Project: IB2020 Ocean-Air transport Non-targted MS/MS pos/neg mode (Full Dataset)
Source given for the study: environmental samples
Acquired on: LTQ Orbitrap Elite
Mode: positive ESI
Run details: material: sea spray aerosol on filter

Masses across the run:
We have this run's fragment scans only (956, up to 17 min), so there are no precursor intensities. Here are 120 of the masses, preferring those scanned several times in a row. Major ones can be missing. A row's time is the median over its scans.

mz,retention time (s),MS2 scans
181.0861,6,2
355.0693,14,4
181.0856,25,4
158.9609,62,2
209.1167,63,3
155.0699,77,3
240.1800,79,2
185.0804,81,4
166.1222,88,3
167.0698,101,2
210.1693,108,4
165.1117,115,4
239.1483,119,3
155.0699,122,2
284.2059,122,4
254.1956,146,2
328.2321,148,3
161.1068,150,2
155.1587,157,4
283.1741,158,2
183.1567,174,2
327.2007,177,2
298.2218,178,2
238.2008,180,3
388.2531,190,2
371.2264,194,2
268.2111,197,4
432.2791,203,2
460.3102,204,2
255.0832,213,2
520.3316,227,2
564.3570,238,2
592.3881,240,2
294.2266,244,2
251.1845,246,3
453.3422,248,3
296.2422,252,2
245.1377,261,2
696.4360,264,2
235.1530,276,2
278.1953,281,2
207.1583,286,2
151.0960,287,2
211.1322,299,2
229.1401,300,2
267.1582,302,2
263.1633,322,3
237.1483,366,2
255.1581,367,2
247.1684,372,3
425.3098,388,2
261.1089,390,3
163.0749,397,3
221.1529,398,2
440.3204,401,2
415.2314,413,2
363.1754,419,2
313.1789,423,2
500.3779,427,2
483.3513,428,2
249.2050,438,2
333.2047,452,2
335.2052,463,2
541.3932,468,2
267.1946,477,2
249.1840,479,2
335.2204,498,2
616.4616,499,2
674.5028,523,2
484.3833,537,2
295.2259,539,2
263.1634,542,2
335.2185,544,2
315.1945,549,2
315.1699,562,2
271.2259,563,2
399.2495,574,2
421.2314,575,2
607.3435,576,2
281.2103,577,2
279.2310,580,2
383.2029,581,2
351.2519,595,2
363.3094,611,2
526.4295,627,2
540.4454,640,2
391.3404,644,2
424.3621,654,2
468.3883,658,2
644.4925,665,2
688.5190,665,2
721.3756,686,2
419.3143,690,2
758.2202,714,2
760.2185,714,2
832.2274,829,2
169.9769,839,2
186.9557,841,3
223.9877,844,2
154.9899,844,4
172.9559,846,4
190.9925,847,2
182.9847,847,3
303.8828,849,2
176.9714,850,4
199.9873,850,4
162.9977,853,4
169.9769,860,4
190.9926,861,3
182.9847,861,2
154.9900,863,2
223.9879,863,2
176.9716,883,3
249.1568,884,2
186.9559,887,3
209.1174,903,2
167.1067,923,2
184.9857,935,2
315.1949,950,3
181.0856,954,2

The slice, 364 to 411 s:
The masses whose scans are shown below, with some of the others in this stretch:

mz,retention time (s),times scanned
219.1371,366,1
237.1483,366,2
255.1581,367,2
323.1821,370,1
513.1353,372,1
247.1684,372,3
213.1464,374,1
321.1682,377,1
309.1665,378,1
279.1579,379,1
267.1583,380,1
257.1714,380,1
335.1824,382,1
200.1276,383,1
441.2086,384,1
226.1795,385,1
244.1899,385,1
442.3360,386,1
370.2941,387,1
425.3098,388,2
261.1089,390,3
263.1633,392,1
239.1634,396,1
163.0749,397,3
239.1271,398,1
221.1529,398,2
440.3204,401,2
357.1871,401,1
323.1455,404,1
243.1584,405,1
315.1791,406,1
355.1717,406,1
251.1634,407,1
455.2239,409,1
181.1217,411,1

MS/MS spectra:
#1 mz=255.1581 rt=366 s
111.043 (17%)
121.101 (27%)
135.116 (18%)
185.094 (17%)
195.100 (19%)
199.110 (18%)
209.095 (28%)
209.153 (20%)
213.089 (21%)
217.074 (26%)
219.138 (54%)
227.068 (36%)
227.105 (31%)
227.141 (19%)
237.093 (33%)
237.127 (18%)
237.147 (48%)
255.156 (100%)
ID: Precursor loses H2O to 237.147, 2 H2O to 219.138, CH2O2 to 209.153. C14H23O4+; most likely C14H22O4 as [M+H]+. No structure assigned. Estimated probability 0.74.

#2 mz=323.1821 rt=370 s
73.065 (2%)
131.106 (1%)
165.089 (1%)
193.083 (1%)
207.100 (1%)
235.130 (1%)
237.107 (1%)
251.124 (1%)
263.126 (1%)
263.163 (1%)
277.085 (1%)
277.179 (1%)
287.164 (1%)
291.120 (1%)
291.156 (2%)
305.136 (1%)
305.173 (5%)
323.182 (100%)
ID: Precursor loses CH4O to 291.156. Tentative composition C16H28NaO5+. A better scan would help confirm this. Estimated probability 0.88.

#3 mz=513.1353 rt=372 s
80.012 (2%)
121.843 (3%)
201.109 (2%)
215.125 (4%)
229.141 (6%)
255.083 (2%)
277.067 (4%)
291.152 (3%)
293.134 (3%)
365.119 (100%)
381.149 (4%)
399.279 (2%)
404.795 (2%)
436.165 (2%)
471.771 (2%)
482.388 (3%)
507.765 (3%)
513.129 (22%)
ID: Ion formula C24H26NaO11+; adduct and structure open. Estimated probability 0.94.

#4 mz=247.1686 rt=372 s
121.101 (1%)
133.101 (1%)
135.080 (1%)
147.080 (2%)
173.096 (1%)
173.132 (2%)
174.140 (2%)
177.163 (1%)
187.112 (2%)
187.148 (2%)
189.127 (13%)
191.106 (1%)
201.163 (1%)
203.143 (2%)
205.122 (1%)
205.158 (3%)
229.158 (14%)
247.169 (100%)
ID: Assigned product ions: 229.158 C16H21O+, 189.127 C13H17O+. Ion formula C16H23O2+; adduct and structure open. Estimated probability 1.00.

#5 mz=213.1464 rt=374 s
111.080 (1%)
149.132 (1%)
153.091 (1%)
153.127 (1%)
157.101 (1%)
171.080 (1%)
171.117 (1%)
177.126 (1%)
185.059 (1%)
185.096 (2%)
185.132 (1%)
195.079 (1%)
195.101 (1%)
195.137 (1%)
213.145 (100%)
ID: Precursor loses 2 H2O to 177.126. Fragments with one fitting formula: 153.127 C10H17O+, 153.091 C9H13O2+, 149.132 C11H17+, 111.080 C7H11O+. No formula scored well. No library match.

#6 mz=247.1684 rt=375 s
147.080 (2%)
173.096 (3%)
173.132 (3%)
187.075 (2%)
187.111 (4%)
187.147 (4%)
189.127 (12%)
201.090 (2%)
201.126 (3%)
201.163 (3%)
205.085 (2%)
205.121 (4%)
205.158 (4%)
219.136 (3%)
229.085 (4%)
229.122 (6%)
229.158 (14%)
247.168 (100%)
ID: Ion formula C16H23O2+; adduct and structure open. Estimated probability 1.00.
Possible structures for C16H22O2 [M+H]+ (probability): 0.06 CC(=O)C=C(C)C=CC1C(C)=CC(=O)CC1(C)C; 0.05 10-butyl-2-methyltricyclo[6.3.0.01,5]undec-10-ene-3,7-dione, CCCCC1=CC23C(CC(=O)C2C)CC(=O)C3C1; 0.89 none of these

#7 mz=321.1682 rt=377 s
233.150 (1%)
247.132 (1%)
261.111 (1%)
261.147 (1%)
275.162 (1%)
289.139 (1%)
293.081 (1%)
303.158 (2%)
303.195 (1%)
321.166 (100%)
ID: Precursor loses H2O to 303.158, CH2O2 to 275.162, C2H4O2 to 261.147. No formula scored well. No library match.

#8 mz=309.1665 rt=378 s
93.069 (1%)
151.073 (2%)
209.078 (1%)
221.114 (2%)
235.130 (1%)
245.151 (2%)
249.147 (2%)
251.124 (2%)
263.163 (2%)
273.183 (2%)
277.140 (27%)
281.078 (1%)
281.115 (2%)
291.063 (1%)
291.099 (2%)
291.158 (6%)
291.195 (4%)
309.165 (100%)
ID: Precursor loses CH4O to 277.140. Assigned ions: 277.140 C14H22NaO4+, 221.114 C11H18NaO3+. Tentative composition C15H26NaO5+. Estimated probability 0.57.

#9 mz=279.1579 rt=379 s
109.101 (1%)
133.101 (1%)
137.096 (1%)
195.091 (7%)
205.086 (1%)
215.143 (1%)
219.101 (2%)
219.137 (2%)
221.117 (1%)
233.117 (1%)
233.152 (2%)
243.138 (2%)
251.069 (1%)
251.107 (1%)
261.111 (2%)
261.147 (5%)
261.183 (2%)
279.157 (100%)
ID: Precursor loses H2O to 261.147, CH2O2 to 233.152, C2H6O to 233.117, C2H4O2 to 219.137. Ion formula C16H23O4+; adduct and structure open. A better scan would help confirm this. Estimated probability 0.91.

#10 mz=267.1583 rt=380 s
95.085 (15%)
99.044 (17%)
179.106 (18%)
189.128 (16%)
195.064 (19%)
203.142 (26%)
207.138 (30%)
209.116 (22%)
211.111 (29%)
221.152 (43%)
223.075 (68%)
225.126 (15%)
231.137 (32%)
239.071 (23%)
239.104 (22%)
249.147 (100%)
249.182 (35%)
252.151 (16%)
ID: Precursor loses H2O to 249.147, 2 H2O to 231.137, CH2O2 to 221.152, C2H4O2 to 207.138. Fragments with one fitting formula: 99.044 C5H7O2+, 95.085 C7H11+. No formula scored well. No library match.

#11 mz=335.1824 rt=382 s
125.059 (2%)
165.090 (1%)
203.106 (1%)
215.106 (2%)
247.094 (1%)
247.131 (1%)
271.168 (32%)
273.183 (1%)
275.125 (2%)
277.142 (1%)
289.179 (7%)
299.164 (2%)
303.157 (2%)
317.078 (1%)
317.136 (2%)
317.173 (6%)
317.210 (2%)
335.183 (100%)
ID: Tentative composition C17H28NaO5+. The call may need more than this one scan.

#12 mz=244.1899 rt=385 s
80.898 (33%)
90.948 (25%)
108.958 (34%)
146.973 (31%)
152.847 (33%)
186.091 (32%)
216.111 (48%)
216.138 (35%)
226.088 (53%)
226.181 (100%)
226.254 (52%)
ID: Ion formula C13H26NO3+; adduct and structure open. A better scan would help confirm this.

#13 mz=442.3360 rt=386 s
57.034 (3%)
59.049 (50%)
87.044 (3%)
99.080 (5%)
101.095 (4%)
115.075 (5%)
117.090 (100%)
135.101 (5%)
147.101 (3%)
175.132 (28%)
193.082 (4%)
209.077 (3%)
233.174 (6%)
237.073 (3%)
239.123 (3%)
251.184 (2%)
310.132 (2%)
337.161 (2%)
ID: Assigned product ions: 233.174 C12H25O4+, 175.132 C9H19O3+, 135.101 C6H15O3+, 117.090 C6H13O2+, 115.075 C6H11O2+, 59.049 C3H7O+. Likely PPG (7), CC(O)COC(C)COC(C)COC(C)COC(C)COC(C)COC(C)CO (C21H44O8, [M+NH4]+). Estimated probability 0.83. Likely class: Organooxygen compounds.
Possible structures for C21H44O8 [M+NH4]+ (probability): 0.83 PPG (7), CC(O)COC(C)COC(C)COC(C)COC(C)COC(C)COC(C)CO; 0.03 CC(O)COCC(C)OCC(C)OCC(C)OCC(C)OCC(C)OCC(C)O; 0.14 none of these

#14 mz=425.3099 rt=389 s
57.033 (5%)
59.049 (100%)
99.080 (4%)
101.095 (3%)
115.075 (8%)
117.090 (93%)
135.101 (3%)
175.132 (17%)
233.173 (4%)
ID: Comes out with scan 13, and together they fit one molecule, C21H44O8, as [M+NH4]+ there and [M+H]+ here. Fragment formulas: 175.132 C9H19O3+, 117.090 C6H13O2+, 115.075 C6H11O2+, 59.049 C3H7O+. Neutral formula C21H44O8 ([M+H]+); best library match PPG (7), SMILES CC(O)COC(C)COC(C)COC(C)COC(C)COC(C)COC(C)CO.

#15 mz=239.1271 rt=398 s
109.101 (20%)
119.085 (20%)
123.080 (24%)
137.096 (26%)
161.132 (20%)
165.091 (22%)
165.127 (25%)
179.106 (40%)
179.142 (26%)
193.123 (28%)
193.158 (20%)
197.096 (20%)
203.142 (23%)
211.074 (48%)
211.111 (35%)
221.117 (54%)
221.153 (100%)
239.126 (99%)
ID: Precursor loses H2O to 221.117, C2H4O2 to 179.106, C2H2O3 to 165.127. C13H19O4+; most likely C13H18O4 as [M+H]+. No structure assigned. Estimated probability 0.91.

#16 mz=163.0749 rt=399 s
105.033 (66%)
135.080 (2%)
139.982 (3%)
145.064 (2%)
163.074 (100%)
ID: Ion formula C10H11O2+; adduct and structure open. Estimated probability 1.00.

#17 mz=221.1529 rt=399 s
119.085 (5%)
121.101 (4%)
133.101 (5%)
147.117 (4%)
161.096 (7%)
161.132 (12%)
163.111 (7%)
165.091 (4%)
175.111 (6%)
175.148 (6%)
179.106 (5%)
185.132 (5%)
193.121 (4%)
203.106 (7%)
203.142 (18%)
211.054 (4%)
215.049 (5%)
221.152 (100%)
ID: Assigned product ions: 203.142 C14H19O+, 175.148 C13H19+, 175.111 C12H15O+, 163.111 C11H15O+, 161.132 C12H17+, 161.096 C11H13O+. Ion formula C14H21O2+; adduct and structure open. Estimated probability 1.00.

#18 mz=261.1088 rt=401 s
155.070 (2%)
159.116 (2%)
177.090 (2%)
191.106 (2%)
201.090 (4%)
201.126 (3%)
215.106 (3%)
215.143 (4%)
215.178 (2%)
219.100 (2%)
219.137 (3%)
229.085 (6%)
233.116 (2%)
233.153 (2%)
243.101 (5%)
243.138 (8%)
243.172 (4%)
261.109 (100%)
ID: Tentative composition C13H18NaO4+. A better scan would help confirm this.

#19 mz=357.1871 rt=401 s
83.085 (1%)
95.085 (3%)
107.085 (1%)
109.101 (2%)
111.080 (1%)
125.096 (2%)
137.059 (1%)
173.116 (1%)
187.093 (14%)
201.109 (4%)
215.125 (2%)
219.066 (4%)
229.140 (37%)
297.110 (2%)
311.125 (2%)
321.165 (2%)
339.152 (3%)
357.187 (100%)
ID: Tentative composition C16H30NaO7+. Estimated probability 0.51.

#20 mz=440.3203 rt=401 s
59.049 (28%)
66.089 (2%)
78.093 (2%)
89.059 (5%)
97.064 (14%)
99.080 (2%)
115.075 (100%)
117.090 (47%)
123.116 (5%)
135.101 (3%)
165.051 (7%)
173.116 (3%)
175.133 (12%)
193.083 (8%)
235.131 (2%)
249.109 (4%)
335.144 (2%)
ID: C21H46NO8+; most likely C21H42O8 as [M+NH4]+. No structure assigned. Estimated probability 0.95.
Possible structures for C21H42O8 [M+NH4]+ (probability): 0.10 CC(O)COC(C)COC(C)COC(C)COC(C)COC(C)COCC1CO1 (in silico); 0.03 CC(=O)COC(C)COC(C)COC(C)COC(C)COC(C)COC(C)CO (in silico); 0.87 none of these

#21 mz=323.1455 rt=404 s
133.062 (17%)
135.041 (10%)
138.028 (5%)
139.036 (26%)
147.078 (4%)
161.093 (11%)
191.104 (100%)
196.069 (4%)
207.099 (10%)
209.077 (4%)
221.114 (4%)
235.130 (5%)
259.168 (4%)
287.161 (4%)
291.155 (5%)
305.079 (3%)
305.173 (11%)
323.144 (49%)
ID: Precursor loses C5H8O4 to 191.104, C6H10O5 to 161.093. C15H24NaO6+; most likely C15H24O6 as [M+Na]+. No structure assigned. Estimated probability 0.86.

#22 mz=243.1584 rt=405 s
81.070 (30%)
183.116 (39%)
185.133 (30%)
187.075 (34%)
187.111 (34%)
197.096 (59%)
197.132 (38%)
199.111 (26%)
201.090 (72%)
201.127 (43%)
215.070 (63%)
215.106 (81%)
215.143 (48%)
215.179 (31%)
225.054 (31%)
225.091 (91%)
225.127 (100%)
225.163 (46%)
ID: Tentative composition C13H23O4+. This ion alone may not settle the call.

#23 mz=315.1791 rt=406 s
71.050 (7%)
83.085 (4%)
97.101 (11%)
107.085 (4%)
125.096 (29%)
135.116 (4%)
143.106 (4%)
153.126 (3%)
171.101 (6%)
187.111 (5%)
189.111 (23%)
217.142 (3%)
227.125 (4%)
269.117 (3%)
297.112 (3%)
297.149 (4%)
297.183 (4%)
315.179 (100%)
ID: Precursor loses C6H10O5 to 153.126, C6H12O6 to 135.116. Tentative composition C16H27O6+. This ion alone may not settle the call. Estimated probability 0.66.

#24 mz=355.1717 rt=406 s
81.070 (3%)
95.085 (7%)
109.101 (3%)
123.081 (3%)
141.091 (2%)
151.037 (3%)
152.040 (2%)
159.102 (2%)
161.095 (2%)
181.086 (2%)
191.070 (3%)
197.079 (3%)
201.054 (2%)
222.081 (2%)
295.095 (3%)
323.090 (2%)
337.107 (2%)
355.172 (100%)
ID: Tentative composition C16H28NaO7+. A better scan would help confirm this. Estimated probability 0.80.

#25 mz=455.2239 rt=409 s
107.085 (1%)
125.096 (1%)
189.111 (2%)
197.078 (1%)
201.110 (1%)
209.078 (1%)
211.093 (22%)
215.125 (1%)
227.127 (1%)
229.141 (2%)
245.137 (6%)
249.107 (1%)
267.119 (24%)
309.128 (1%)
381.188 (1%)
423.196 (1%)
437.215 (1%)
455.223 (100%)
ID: Fragment formulas: 267.119 C12H20NaO5+, 245.137 C12H21O5+, 229.141 C10H22NaO4+, 211.093 C9H16NaO4+, 189.111 C9H17O4+. Tentative composition C21H36NaO9+.

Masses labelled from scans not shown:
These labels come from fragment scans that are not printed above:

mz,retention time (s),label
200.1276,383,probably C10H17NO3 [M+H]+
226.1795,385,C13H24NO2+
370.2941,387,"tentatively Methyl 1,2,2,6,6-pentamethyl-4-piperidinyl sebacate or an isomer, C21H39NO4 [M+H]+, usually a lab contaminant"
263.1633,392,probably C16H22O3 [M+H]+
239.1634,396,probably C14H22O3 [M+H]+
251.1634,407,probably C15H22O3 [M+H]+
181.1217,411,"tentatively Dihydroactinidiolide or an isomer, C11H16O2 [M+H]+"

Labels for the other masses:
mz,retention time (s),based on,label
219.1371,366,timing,probably [M+H-2H2O]+ of the molecule that gives 255.1581 (C14H22O4)
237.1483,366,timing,probably [M+H-H2O]+ of the molecule that gives 255.1581 (C14H22O4)
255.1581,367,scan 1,probably C14H22O4 [M+H]+
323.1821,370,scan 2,tentatively C16H28NaO5+
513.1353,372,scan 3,C24H26NaO11+
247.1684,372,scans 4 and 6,C16H23O2+
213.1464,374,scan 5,unknown
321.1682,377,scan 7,unknown
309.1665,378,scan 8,tentatively C15H26NaO5+
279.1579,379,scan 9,probably C16H23O4+
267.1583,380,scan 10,unknown
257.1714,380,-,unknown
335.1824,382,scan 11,tentatively C17H28NaO5+
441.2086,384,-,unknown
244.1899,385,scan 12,probably C13H26NO3+
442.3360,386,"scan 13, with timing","probably [M+NH4]+ of the molecule that gives 425.3098 (putatively PPG (7)), usually a lab contaminant"
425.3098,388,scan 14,"putatively PPG (7), C21H44O8 [M+H]+, usually a lab contaminant"
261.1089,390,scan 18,tentatively C13H18NaO4+
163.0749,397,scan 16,C10H11O2+
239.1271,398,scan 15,probably C13H18O4 [M+H]+
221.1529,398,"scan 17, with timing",probably [M+H-H2O]+ of the molecule that gives 239.1634 (C14H22O3)
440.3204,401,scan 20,probably C21H42O8 [M+NH4]+
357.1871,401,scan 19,tentatively C16H30NaO7+
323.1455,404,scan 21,probably C15H24O6 [M+Na]+
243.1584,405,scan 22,tentatively C13H23O4+
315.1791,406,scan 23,tentatively C16H27O6+
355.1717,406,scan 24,tentatively C16H28NaO7+
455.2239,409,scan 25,tentatively C21H36NaO9+

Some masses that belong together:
- At 367 s, 3 masses probably come from one molecule, C14H22O4: 255.1581 [M+H]+, 237.1483 [M+H-H2O]+ and 219.1371 [M+H-2H2O]+.
- At 388 s, 2 masses probably come from one molecule, putatively PPG (7) (C21H44O8), usually a lab contaminant: 425.3098 [M+H]+ and 442.3360 [M+NH4]+.
- At 396 s, 2 masses probably come from one molecule, C14H22O3: 239.1634 [M+H]+ and 221.1529 [M+H-H2O]+.